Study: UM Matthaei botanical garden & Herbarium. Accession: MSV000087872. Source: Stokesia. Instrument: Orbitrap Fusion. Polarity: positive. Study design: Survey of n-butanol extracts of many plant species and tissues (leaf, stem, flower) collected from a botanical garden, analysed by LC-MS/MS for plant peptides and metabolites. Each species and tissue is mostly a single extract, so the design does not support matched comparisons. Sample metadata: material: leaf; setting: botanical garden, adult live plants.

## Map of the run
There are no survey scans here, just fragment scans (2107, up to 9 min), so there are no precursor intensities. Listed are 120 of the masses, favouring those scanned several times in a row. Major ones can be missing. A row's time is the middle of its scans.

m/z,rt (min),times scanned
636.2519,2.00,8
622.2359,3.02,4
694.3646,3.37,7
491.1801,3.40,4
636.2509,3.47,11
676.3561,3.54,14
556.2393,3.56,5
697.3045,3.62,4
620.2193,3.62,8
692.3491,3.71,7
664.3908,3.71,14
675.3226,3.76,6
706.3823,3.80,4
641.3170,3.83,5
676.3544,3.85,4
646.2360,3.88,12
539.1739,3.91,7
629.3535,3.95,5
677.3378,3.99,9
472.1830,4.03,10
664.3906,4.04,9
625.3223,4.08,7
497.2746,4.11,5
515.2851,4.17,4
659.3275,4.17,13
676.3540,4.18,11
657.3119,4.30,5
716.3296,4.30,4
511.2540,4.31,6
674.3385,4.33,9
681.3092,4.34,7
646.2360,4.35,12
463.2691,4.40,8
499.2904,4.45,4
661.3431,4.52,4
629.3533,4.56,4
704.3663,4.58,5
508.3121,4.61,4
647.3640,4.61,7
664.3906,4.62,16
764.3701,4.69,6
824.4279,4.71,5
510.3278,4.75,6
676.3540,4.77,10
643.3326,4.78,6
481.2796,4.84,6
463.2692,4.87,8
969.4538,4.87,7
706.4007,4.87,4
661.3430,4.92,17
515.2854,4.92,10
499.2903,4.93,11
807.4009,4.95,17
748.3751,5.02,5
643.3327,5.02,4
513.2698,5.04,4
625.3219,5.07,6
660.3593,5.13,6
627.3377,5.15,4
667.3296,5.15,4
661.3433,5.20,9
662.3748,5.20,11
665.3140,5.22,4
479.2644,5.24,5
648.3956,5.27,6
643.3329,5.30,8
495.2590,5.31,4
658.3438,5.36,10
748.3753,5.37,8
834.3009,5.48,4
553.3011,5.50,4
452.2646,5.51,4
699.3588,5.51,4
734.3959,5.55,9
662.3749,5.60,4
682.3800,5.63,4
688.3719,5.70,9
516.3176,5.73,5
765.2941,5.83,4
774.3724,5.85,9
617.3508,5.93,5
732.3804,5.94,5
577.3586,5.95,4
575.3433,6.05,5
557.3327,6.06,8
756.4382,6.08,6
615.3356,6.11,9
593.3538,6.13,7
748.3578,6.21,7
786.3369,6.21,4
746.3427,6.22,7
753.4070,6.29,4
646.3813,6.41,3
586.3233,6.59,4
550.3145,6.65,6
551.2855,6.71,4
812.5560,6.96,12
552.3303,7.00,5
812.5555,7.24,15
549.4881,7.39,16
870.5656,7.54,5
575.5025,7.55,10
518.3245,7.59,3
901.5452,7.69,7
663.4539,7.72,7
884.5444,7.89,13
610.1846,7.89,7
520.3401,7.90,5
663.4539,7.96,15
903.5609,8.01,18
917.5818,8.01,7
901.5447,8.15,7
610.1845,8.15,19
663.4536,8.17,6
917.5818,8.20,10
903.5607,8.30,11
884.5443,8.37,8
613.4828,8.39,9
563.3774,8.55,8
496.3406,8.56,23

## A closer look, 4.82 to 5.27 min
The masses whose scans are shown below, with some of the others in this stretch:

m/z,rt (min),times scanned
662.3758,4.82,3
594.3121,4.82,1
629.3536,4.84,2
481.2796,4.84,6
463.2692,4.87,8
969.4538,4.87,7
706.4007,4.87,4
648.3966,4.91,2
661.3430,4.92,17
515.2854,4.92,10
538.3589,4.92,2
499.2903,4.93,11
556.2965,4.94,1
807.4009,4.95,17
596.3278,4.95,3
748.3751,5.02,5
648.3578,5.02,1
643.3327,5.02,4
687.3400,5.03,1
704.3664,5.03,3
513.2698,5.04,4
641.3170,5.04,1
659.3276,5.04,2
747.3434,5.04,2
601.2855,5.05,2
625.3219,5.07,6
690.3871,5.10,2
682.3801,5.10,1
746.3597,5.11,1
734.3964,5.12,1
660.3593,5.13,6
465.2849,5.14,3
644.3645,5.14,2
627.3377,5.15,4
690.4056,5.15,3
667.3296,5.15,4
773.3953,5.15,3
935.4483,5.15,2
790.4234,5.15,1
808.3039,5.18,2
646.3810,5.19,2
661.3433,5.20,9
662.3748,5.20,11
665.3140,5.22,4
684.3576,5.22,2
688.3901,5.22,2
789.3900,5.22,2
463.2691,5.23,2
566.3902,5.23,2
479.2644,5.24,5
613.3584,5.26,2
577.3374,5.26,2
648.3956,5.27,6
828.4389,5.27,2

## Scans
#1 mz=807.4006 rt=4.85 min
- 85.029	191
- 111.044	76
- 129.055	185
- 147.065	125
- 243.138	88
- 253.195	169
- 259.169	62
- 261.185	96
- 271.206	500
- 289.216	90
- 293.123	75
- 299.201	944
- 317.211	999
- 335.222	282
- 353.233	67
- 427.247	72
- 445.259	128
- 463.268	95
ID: C38H63O18+; most likely C38H62O18 as [M+H]+. No structure assigned.
Peaks:
- m/z 463.268 C26H39O7+
- m/z 445.259 C26H37O6+
- m/z 427.247 C26H35O5+
- m/z 353.233 C20H33O5+
- m/z 335.222 C20H31O4+
- m/z 317.211 C20H29O3+
- m/z 299.201 C20H27O2+
- m/z 293.123 C12H21O8+
- m/z 289.216 C19H29O2+
- m/z 271.206 C19H27O+
- m/z 261.185 C17H25O2+
- m/z 259.169 C17H23O2+
- m/z 253.195 C19H25+
- m/z 243.138 C16H19O2+
- m/z 147.065 C6H11O4+
- m/z 129.055 C6H9O3+
- m/z 111.044 C6H7O2+
- m/z 85.029 C4H5O2+

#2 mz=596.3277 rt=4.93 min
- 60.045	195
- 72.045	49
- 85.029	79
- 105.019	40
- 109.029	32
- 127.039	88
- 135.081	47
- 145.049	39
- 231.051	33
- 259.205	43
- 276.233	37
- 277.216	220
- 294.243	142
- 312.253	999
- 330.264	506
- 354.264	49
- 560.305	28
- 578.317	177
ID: The ion is C27H50NO13+.
Peaks:
- m/z 578.317 C27H48NO12+ (loss of H2O)
- m/z 354.264 C20H36NO4+
- m/z 330.264 C18H36NO4+
- m/z 312.253 C18H34NO3+
- m/z 294.243 C18H32NO2+
- m/z 277.216 C18H29O2+
- m/z 259.205 C18H27O+
- m/z 135.081 C9H11O+
- m/z 127.039 C6H7O3+
- m/z 105.019 C3H5O4+
- m/z 85.029 C4H5O2+
- m/z 72.045 C3H6NO+
- m/z 60.045 C2H6NO+

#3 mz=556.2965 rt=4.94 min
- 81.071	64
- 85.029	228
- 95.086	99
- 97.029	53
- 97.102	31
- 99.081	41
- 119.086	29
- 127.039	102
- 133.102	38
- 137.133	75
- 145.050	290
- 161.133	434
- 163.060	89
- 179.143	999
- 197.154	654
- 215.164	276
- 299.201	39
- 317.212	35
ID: C24H46NO13+; most likely C24H42O13 as [M+NH4]+. No structure assigned. Class: Fatty Acyls.
Peaks:
- m/z 215.164 C12H23O3+
- m/z 197.154 C12H21O2+
- m/z 179.143 C12H19O+
- m/z 163.060 C6H11O5+
- m/z 161.133 C12H17+
- m/z 145.050 C6H9O4+
- m/z 137.133 C10H17+
- m/z 127.039 C6H7O3+
- m/z 99.081 C6H11O+
- m/z 97.029 C5H5O2+
- m/z 95.086 C7H11+
- m/z 85.029 C4H5O2+
- m/z 81.071 C6H9+

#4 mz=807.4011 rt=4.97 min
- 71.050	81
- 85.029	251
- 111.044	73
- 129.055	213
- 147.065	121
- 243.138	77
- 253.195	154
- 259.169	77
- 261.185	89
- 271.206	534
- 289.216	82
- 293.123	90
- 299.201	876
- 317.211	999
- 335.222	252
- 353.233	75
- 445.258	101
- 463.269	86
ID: C38H63O18+; most likely C38H62O18 as [M+H]+. No structure assigned.
Peaks:
- m/z 463.269 C26H39O7+
- m/z 445.258 C26H37O6+
- m/z 353.233 C20H33O5+
- m/z 335.222 C20H31O4+
- m/z 317.211 C20H29O3+
- m/z 299.201 C20H27O2+
- m/z 293.123 C12H21O8+
- m/z 289.216 C19H29O2+
- m/z 271.206 C19H27O+
- m/z 261.185 C17H25O2+
- m/z 259.169 C17H23O2+
- m/z 253.195 C19H25+
- m/z 243.138 C16H19O2+
- m/z 147.065 C6H11O4+
- m/z 129.055 C6H9O3+
- m/z 111.044 C6H7O2+
- m/z 85.029 C4H5O2+
- m/z 71.050 C4H7O+

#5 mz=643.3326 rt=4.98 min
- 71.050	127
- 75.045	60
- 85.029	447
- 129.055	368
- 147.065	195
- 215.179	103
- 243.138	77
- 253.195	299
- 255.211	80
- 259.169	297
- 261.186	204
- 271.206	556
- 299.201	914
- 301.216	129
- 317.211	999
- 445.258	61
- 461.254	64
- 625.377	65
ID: C32H51O13+; most likely C32H50O13 as [M+H]+. No structure assigned.
Peaks:
- m/z 461.254 C26H37O7+
- m/z 445.258 C26H37O6+
- m/z 317.211 C20H29O3+
- m/z 301.216 C20H29O2+
- m/z 299.201 C20H27O2+
- m/z 271.206 C19H27O+
- m/z 261.186 C17H25O2+
- m/z 259.169 C17H23O2+
- m/z 255.211 C19H27+
- m/z 253.195 C19H25+
- m/z 243.138 C16H19O2+
- m/z 215.179 C16H23+
- m/z 147.065 C6H11O4+
- m/z 129.055 C6H9O3+
- m/z 85.029 C4H5O2+
- m/z 75.045 C3H7O2+
- m/z 71.050 C4H7O+

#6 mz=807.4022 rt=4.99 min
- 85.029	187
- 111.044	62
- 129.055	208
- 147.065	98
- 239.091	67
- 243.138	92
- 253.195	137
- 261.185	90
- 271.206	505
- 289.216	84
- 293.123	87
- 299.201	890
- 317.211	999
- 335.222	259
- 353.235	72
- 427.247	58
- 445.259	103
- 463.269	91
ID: C38H63O18+; most likely C38H62O18 as [M+H]+. No structure assigned.
Peaks:
- m/z 463.269 C26H39O7+
- m/z 445.259 C26H37O6+
- m/z 427.247 C26H35O5+
- m/z 335.222 C20H31O4+
- m/z 317.211 C20H29O3+
- m/z 299.201 C20H27O2+
- m/z 293.123 C12H21O8+
- m/z 289.216 C19H29O2+
- m/z 271.206 C19H27O+
- m/z 261.185 C17H25O2+
- m/z 253.195 C19H25+
- m/z 243.138 C16H19O2+
- m/z 239.091 C12H15O5+
- m/z 147.065 C6H11O4+
- m/z 129.055 C6H9O3+
- m/z 111.044 C6H7O2+
- m/z 85.029 C4H5O2+

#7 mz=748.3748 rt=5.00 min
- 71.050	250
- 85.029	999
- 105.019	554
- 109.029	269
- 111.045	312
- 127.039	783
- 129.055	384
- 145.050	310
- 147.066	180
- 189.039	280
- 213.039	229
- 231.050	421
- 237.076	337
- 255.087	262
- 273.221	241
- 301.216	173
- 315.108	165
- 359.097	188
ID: C35H58NO16+; most likely C35H54O16 as [M+NH4]+. No structure assigned.
Peaks:
- m/z 359.097 C15H19O10+
- m/z 315.108 C14H19O8+
- m/z 301.216 C20H29O2+
- m/z 273.221 C19H29O+
- m/z 255.087 C12H15O6+
- m/z 237.076 C12H13O5+
- m/z 231.050 C9H11O7+
- m/z 213.039 C9H9O6+
- m/z 189.039 C7H9O6+
- m/z 147.066 C6H11O4+
- m/z 145.050 C6H9O4+
- m/z 129.055 C6H9O3+
- m/z 127.039 C6H7O3+
- m/z 111.045 C6H7O2+
- m/z 109.029 C6H5O2+
- m/z 105.019 C3H5O4+
- m/z 85.029 C4H5O2+
- m/z 71.050 C4H7O+

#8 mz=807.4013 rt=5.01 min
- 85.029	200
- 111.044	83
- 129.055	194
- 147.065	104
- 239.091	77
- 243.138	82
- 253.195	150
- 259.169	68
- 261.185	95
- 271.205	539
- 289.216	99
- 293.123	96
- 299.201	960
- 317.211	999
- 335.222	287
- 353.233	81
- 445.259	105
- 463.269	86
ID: C38H63O18+; most likely C38H62O18 as [M+H]+. No structure assigned.
Peaks:
- m/z 463.269 C26H39O7+
- m/z 445.259 C26H37O6+
- m/z 353.233 C20H33O5+
- m/z 335.222 C20H31O4+
- m/z 317.211 C20H29O3+
- m/z 299.201 C20H27O2+
- m/z 293.123 C12H21O8+
- m/z 289.216 C19H29O2+
- m/z 271.205 C19H27O+
- m/z 261.185 C17H25O2+
- m/z 259.169 C17H23O2+
- m/z 253.195 C19H25+
- m/z 243.138 C16H19O2+
- m/z 239.091 C12H15O5+
- m/z 147.065 C6H11O4+
- m/z 129.055 C6H9O3+
- m/z 111.044 C6H7O2+
- m/z 85.029 C4H5O2+

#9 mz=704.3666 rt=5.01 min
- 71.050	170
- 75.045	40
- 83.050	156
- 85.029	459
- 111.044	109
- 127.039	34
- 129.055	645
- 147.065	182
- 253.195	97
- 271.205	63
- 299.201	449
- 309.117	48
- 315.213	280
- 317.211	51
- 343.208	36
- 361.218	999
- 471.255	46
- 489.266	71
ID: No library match. No formula scored well. Small ions: 129.055 C6H9O3+, 111.044 C6H7O2+, 85.029 C4H5O2+, 83.050 C5H7O+, 71.050 C4H7O+.

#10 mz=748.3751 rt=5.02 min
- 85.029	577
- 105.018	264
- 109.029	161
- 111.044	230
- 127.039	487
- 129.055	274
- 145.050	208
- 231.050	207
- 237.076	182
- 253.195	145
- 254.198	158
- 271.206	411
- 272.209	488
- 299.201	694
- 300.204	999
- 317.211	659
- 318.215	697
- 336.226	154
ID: C35H58NO16+; most likely C35H54O16 as [M+NH4]+. No structure assigned. Class: Prenol lipids. This scan alone may not settle the call.
Peaks:
- m/z 317.211 C20H29O3+
- m/z 299.201 C20H27O2+
- m/z 271.206 C19H27O+
- m/z 253.195 C19H25+
- m/z 237.076 C12H13O5+
- m/z 231.050 C9H11O7+
- m/z 145.050 C6H9O4+
- m/z 129.055 C6H9O3+
- m/z 127.039 C6H7O3+
- m/z 111.044 C6H7O2+
- m/z 109.029 C6H5O2+
- m/z 105.018 C3H5O4+
- m/z 85.029 C4H5O2+

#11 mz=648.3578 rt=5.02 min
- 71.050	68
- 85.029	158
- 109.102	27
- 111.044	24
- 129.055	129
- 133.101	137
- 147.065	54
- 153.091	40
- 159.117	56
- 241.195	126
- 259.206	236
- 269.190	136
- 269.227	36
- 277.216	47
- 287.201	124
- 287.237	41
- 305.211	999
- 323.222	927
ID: Best ion formula, uncertain: C31H54NO13+.
Peaks:
- m/z 323.222 C19H31O4+
- m/z 305.211 C19H29O3+
- m/z 287.237 C20H31O+
- m/z 287.201 C19H27O2+
- m/z 277.216 C18H29O2+
- m/z 269.190 C19H25O+
- m/z 259.206 C18H27O+
- m/z 241.195 C18H25+
- m/z 159.117 C12H15+
- m/z 147.065 C6H11O4+
- m/z 133.101 C10H13+
- m/z 129.055 C6H9O3+
- m/z 85.029 C4H5O2+
- m/z 71.050 C4H7O+

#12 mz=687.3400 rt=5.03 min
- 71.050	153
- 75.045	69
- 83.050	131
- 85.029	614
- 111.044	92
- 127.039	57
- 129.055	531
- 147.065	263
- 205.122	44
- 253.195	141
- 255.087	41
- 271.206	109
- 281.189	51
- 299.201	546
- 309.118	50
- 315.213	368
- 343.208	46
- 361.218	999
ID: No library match. Formula candidates: C34H55O12S+, score 0.49. Small ions: 129.055 C6H9O3+, 127.039 C6H7O3+, 111.044 C6H7O2+, 85.029 C4H5O2+, 83.050 C5H7O+, 75.045 C3H7O2+, 71.050 C4H7O+.

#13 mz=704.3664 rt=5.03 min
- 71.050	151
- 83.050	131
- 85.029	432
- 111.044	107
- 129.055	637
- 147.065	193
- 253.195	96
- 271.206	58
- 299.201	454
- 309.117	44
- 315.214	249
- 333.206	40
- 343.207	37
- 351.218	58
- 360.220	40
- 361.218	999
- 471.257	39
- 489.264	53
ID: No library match. No formula scored well. Small ions: 129.055 C6H9O3+, 111.044 C6H7O2+, 85.029 C4H5O2+, 83.050 C5H7O+, 71.050 C4H7O+.

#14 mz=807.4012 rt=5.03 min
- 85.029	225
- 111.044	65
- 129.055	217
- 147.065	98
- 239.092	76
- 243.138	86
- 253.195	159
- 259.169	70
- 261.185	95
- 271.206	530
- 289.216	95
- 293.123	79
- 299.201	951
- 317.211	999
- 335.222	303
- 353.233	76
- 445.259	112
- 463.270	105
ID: C38H63O18+; most likely C38H62O18 as [M+H]+. No structure assigned.
Peaks:
- m/z 463.270 C26H39O7+
- m/z 445.259 C26H37O6+
- m/z 353.233 C20H33O5+
- m/z 335.222 C20H31O4+
- m/z 317.211 C20H29O3+
- m/z 299.201 C20H27O2+
- m/z 293.123 C12H21O8+
- m/z 289.216 C19H29O2+
- m/z 271.206 C19H27O+
- m/z 261.185 C17H25O2+
- m/z 259.169 C17H23O2+
- m/z 253.195 C19H25+
- m/z 243.138 C16H19O2+
- m/z 239.092 C12H15O5+
- m/z 147.065 C6H11O4+
- m/z 129.055 C6H9O3+
- m/z 111.044 C6H7O2+
- m/z 85.029 C4H5O2+

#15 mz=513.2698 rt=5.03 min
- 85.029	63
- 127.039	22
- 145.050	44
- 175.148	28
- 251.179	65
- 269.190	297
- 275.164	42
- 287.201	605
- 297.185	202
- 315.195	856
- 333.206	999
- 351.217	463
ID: C26H41O10+; most likely C26H40O10 as [M+H]+. No structure assigned.
Peaks:
- m/z 351.217 C20H31O5+
- m/z 333.206 C20H29O4+
- m/z 315.195 C20H27O3+
- m/z 287.201 C19H27O2+
- m/z 275.164 C17H23O3+
- m/z 269.190 C19H25O+
- m/z 251.179 C19H23+
- m/z 145.050 C6H9O4+
- m/z 85.029 C4H5O2+

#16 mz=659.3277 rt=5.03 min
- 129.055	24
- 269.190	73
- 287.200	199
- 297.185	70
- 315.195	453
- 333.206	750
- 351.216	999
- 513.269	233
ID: C32H51O14+; most likely C32H50O14 as [M+H]+. No structure assigned.
Peaks:
- m/z 513.269 C26H41O10+
- m/z 351.216 C20H31O5+
- m/z 333.206 C20H29O4+
- m/z 315.195 C20H27O3+
- m/z 297.185 C20H25O2+
- m/z 287.200 C19H27O2+
- m/z 269.190 C19H25O+

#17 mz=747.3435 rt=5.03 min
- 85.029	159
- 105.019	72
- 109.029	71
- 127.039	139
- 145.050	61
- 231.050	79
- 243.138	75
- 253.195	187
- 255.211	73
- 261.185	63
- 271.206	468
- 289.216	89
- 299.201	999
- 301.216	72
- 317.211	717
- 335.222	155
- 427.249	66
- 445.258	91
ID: Best ion formula, uncertain: C35H55O17+.
Peaks:
- m/z 445.258 C26H37O6+
- m/z 427.249 C26H35O5+
- m/z 335.222 C20H31O4+
- m/z 317.211 C20H29O3+
- m/z 301.216 C20H29O2+
- m/z 299.201 C20H27O2+
- m/z 289.216 C19H29O2+
- m/z 271.206 C19H27O+
- m/z 261.185 C17H25O2+
- m/z 255.211 C19H27+
- m/z 253.195 C19H25+
- m/z 243.138 C16H19O2+
- m/z 231.050 C9H11O7+
- m/z 145.050 C6H9O4+
- m/z 127.039 C6H7O3+
- m/z 109.029 C6H5O2+
- m/z 105.019 C3H5O4+
- m/z 85.029 C4H5O2+

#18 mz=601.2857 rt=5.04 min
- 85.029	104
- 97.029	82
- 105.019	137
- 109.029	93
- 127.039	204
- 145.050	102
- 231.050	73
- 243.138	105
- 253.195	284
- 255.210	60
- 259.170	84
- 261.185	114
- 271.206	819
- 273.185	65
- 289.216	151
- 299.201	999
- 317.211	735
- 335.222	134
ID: C29H45O13+; most likely C29H44O13 as [M+H]+. No structure assigned.
Peaks:
- m/z 335.222 C20H31O4+
- m/z 317.211 C20H29O3+
- m/z 299.201 C20H27O2+
- m/z 289.216 C19H29O2+
- m/z 273.185 C18H25O2+
- m/z 271.206 C19H27O+
- m/z 261.185 C17H25O2+
- m/z 259.170 C17H23O2+
- m/z 255.210 C19H27+
- m/z 253.195 C19H25+
- m/z 243.138 C16H19O2+
- m/z 231.050 C9H11O7+
- m/z 145.050 C6H9O4+
- m/z 127.039 C6H7O3+
- m/z 109.029 C6H5O2+
- m/z 105.019 C3H5O4+
- m/z 97.029 C5H5O2+
- m/z 85.029 C4H5O2+

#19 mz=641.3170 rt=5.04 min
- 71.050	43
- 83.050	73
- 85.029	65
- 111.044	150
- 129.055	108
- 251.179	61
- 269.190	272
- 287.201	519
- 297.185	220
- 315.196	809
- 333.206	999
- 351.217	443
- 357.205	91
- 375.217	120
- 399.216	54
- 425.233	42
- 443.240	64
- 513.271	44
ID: Appears at about the same time as scan 16, and the two masses fit one molecule, C32H50O14, as [M+H]+ there and [M+H-H2O]+ here. The ion is then C32H49O13+.
Peaks:
- m/z 513.271 C26H41O10+
- m/z 399.216 C24H31O5+
- m/z 375.217 C22H31O5+
- m/z 357.205 C22H29O4+
- m/z 351.217 C20H31O5+
- m/z 333.206 C20H29O4+
- m/z 315.196 C20H27O3+
- m/z 297.185 C20H25O2+
- m/z 287.201 C19H27O2+
- m/z 269.190 C19H25O+
- m/z 251.179 C19H23+
- m/z 129.055 C6H9O3+
- m/z 111.044 C6H7O2+
- m/z 85.029 C4H5O2+
- m/z 83.050 C5H7O+
- m/z 71.050 C4H7O+

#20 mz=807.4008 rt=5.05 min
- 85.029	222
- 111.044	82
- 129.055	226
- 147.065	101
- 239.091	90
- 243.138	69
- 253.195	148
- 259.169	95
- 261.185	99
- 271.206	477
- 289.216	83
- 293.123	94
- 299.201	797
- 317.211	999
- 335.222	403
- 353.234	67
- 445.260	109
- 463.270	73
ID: C38H63O18+; most likely C38H62O18 as [M+H]+. No structure assigned.
Peaks:
- m/z 463.270 C26H39O7+
- m/z 445.260 C26H37O6+
- m/z 353.234 C20H33O5+
- m/z 335.222 C20H31O4+
- m/z 317.211 C20H29O3+
- m/z 299.201 C20H27O2+
- m/z 293.123 C12H21O8+
- m/z 289.216 C19H29O2+
- m/z 271.206 C19H27O+
- m/z 261.185 C17H25O2+
- m/z 259.169 C17H23O2+
- m/z 253.195 C19H25+
- m/z 243.138 C16H19O2+
- m/z 239.091 C12H15O5+
- m/z 147.065 C6H11O4+
- m/z 129.055 C6H9O3+
- m/z 111.044 C6H7O2+
- m/z 85.029 C4H5O2+

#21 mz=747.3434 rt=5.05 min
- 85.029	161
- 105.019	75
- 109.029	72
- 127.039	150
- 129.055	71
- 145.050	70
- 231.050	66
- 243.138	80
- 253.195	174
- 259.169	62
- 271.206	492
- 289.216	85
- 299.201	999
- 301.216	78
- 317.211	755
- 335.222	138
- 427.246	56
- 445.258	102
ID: Best ion formula, uncertain: C35H55O17+.
Peaks:
- m/z 445.258 C26H37O6+
- m/z 427.246 C26H35O5+
- m/z 335.222 C20H31O4+
- m/z 317.211 C20H29O3+
- m/z 301.216 C20H29O2+
- m/z 299.201 C20H27O2+
- m/z 289.216 C19H29O2+
- m/z 271.206 C19H27O+
- m/z 259.169 C17H23O2+
- m/z 253.195 C19H25+
- m/z 243.138 C16H19O2+
- m/z 231.050 C9H11O7+
- m/z 145.050 C6H9O4+
- m/z 129.055 C6H9O3+
- m/z 127.039 C6H7O3+
- m/z 109.029 C6H5O2+
- m/z 105.019 C3H5O4+
- m/z 85.029 C4H5O2+

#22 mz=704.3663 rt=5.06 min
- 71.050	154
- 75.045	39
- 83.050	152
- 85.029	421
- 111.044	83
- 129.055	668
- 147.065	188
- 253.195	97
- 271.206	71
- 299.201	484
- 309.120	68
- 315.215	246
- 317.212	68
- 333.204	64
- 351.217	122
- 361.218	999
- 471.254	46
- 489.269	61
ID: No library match. No formula scored well. Small ions: 129.055 C6H9O3+, 111.044 C6H7O2+, 85.029 C4H5O2+, 83.050 C5H7O+, 71.050 C4H7O+.

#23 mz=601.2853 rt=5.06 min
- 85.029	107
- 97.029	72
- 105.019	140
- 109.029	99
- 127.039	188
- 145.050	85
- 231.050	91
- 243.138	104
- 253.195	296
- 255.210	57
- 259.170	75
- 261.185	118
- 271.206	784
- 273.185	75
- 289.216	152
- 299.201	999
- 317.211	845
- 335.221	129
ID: C29H45O13+; most likely C29H44O13 as [M+H]+. No structure assigned.
Peaks:
- m/z 335.221 C20H31O4+
- m/z 317.211 C20H29O3+
- m/z 299.201 C20H27O2+
- m/z 289.216 C19H29O2+
- m/z 273.185 C18H25O2+
- m/z 271.206 C19H27O+
- m/z 261.185 C17H25O2+
- m/z 259.170 C17H23O2+
- m/z 255.210 C19H27+
- m/z 253.195 C19H25+
- m/z 243.138 C16H19O2+
- m/z 231.050 C9H11O7+
- m/z 145.050 C6H9O4+
- m/z 127.039 C6H7O3+
- m/z 109.029 C6H5O2+
- m/z 105.019 C3H5O4+
- m/z 97.029 C5H5O2+
- m/z 85.029 C4H5O2+

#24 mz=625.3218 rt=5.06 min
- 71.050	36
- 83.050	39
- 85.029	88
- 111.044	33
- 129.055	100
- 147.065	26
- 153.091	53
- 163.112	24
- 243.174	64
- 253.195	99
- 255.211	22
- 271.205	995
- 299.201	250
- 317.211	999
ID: Appears at about the same time as scan 5, and together they fit one molecule, C32H50O13, as [M+H]+ there and [M+H-H2O]+ here. That would make the ion C32H49O12+.
Peaks:
- m/z 317.211 C20H29O3+
- m/z 299.201 C20H27O2+
- m/z 271.205 C19H27O+
- m/z 253.195 C19H25+
- m/z 243.174 C17H23O+
- m/z 153.091 C9H13O2+
- m/z 129.055 C6H9O3+
- m/z 85.029 C4H5O2+

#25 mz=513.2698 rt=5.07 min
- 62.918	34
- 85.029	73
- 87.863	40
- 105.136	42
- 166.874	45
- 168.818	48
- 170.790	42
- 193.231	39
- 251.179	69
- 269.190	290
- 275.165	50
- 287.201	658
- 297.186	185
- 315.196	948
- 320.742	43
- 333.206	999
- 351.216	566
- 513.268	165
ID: C26H41O10+; most likely C26H40O10 as [M+H]+. No structure assigned.
Peaks:
- m/z 513.268 precursor
- m/z 351.216 C20H31O5+
- m/z 333.206 C20H29O4+
- m/z 315.196 C20H27O3+
- m/z 287.201 C19H27O2+
- m/z 275.165 C17H23O3+
- m/z 269.190 C19H25O+
- m/z 251.179 C19H23+
- m/z 85.029 C4H5O2+

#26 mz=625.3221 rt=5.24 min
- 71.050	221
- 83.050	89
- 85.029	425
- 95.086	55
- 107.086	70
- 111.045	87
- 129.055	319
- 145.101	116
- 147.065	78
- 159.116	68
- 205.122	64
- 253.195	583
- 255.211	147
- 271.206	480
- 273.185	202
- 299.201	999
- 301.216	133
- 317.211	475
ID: This mass peaks at the same time as that of scan 5, and the two masses fit one molecule, C32H50O13, as [M+H]+ there and [M+H-H2O]+ here. So this ion is probably C32H49O12+.
Peaks:
- m/z 317.211 C20H29O3+
- m/z 301.216 C20H29O2+
- m/z 299.201 C20H27O2+
- m/z 273.185 C18H25O2+
- m/z 271.206 C19H27O+
- m/z 255.211 C19H27+
- m/z 253.195 C19H25+
- m/z 205.122 C13H17O2+
- m/z 159.116 C12H15+
- m/z 147.065 C6H11O4+
- m/z 145.101 C11H13+
- m/z 129.055 C6H9O3+
- m/z 111.045 C6H7O2+
- m/z 107.086 C8H11+
- m/z 95.086 C7H11+
- m/z 85.029 C4H5O2+
- m/z 83.050 C5H7O+
- m/z 71.050 C4H7O+

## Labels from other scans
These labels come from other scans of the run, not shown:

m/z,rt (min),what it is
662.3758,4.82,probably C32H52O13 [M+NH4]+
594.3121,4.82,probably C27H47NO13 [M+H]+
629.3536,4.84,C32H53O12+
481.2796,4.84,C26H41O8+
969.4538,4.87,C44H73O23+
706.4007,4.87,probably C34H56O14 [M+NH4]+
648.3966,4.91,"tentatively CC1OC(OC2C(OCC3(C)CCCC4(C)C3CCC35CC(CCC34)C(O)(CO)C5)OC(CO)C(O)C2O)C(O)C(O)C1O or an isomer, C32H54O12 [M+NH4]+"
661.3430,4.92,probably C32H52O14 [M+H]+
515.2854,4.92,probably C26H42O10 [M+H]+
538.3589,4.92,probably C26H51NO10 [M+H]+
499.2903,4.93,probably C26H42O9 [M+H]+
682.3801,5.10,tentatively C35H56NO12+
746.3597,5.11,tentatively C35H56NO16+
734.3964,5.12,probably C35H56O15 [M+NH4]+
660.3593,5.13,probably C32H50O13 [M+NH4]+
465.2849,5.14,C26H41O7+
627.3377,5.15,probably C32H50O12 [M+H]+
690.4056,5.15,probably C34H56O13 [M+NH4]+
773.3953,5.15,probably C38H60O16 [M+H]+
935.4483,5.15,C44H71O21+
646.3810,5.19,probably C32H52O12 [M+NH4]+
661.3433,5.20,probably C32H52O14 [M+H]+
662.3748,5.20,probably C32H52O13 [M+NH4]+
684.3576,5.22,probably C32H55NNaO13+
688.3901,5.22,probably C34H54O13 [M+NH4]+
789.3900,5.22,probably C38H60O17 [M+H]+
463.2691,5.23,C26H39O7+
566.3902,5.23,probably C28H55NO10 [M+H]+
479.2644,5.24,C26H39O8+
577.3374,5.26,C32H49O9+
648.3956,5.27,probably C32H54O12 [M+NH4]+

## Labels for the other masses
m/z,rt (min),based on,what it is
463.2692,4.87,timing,probably [M+H-2H2O]+ of the molecule that gives 499.2903 (C26H42O9)
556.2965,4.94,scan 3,probably C24H42O13 [M+NH4]+
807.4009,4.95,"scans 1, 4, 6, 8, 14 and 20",probably C38H62O18 [M+H]+
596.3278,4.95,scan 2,C27H50NO13+
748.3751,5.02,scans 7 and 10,probably C35H54O16 [M+NH4]+
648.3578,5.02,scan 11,tentatively C31H54NO13+
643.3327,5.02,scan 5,probably C32H50O13 [M+H]+
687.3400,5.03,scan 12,not assigned
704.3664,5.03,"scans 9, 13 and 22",not assigned
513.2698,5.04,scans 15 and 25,probably C26H40O10 [M+H]+
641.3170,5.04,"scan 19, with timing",probably [M+H-H2O]+ of the molecule that gives 659.3276 (C32H50O14)
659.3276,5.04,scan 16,probably C32H50O14 [M+H]+
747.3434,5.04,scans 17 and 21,tentatively C35H55O17+
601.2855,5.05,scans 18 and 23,probably C29H44O13 [M+H]+
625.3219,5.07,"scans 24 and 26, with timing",probably [M+H-H2O]+ of the molecule that gives 643.3327 (C32H50O13)
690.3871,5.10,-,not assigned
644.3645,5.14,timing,probably [M+NH4]+ of the molecule that gives 627.3377 (C32H50O12)
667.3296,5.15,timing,probably [M+Na]+ of the molecule that gives 662.3748 (C32H52O13)
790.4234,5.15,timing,probably [M+NH4]+ of the molecule that gives 773.3953 (C38H60O16)
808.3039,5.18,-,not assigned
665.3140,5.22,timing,probably [M+Na]+ of the molecule that gives 660.3593 (C32H50O13)
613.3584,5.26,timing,probably [M+H-H2O]+ of the molecule that gives 648.3956 (C32H54O12)
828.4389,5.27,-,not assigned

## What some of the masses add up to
- At 4.93 min, 2 masses probably come from one molecule, C26H42O9: 499.2903 [M+H]+ and 463.2692 [M+H-2H2O]+.
- At 5.02 min, 2 masses probably come from one molecule, C32H50O13: 643.3327 [M+H]+ and 625.3219 [M+H-H2O]+.
- At 5.04 min, 2 masses probably come from one molecule, C32H50O14: 659.3276 [M+H]+ and 641.3170 [M+H-H2O]+.
- At 5.13 min, 2 masses probably come from one molecule, C32H50O13: 660.3593 [M+NH4]+ and 665.3140 [M+Na]+.
- At 5.15 min, 2 masses probably come from one molecule, C32H50O12: 627.3377 [M+H]+ and 644.3645 [M+NH4]+.
- At 5.15 min, 2 masses probably come from one molecule, C38H60O16: 773.3953 [M+H]+ and 790.4234 [M+NH4]+.
- At 5.20 min, 2 masses probably come from one molecule, C32H52O13: 662.3748 [M+NH4]+ and 667.3296 [M+Na]+.
- At 5.27 min, 2 masses probably come from one molecule, C32H54O12: 648.3956 [M+NH4]+ and 613.3584 [M+H-H2O]+.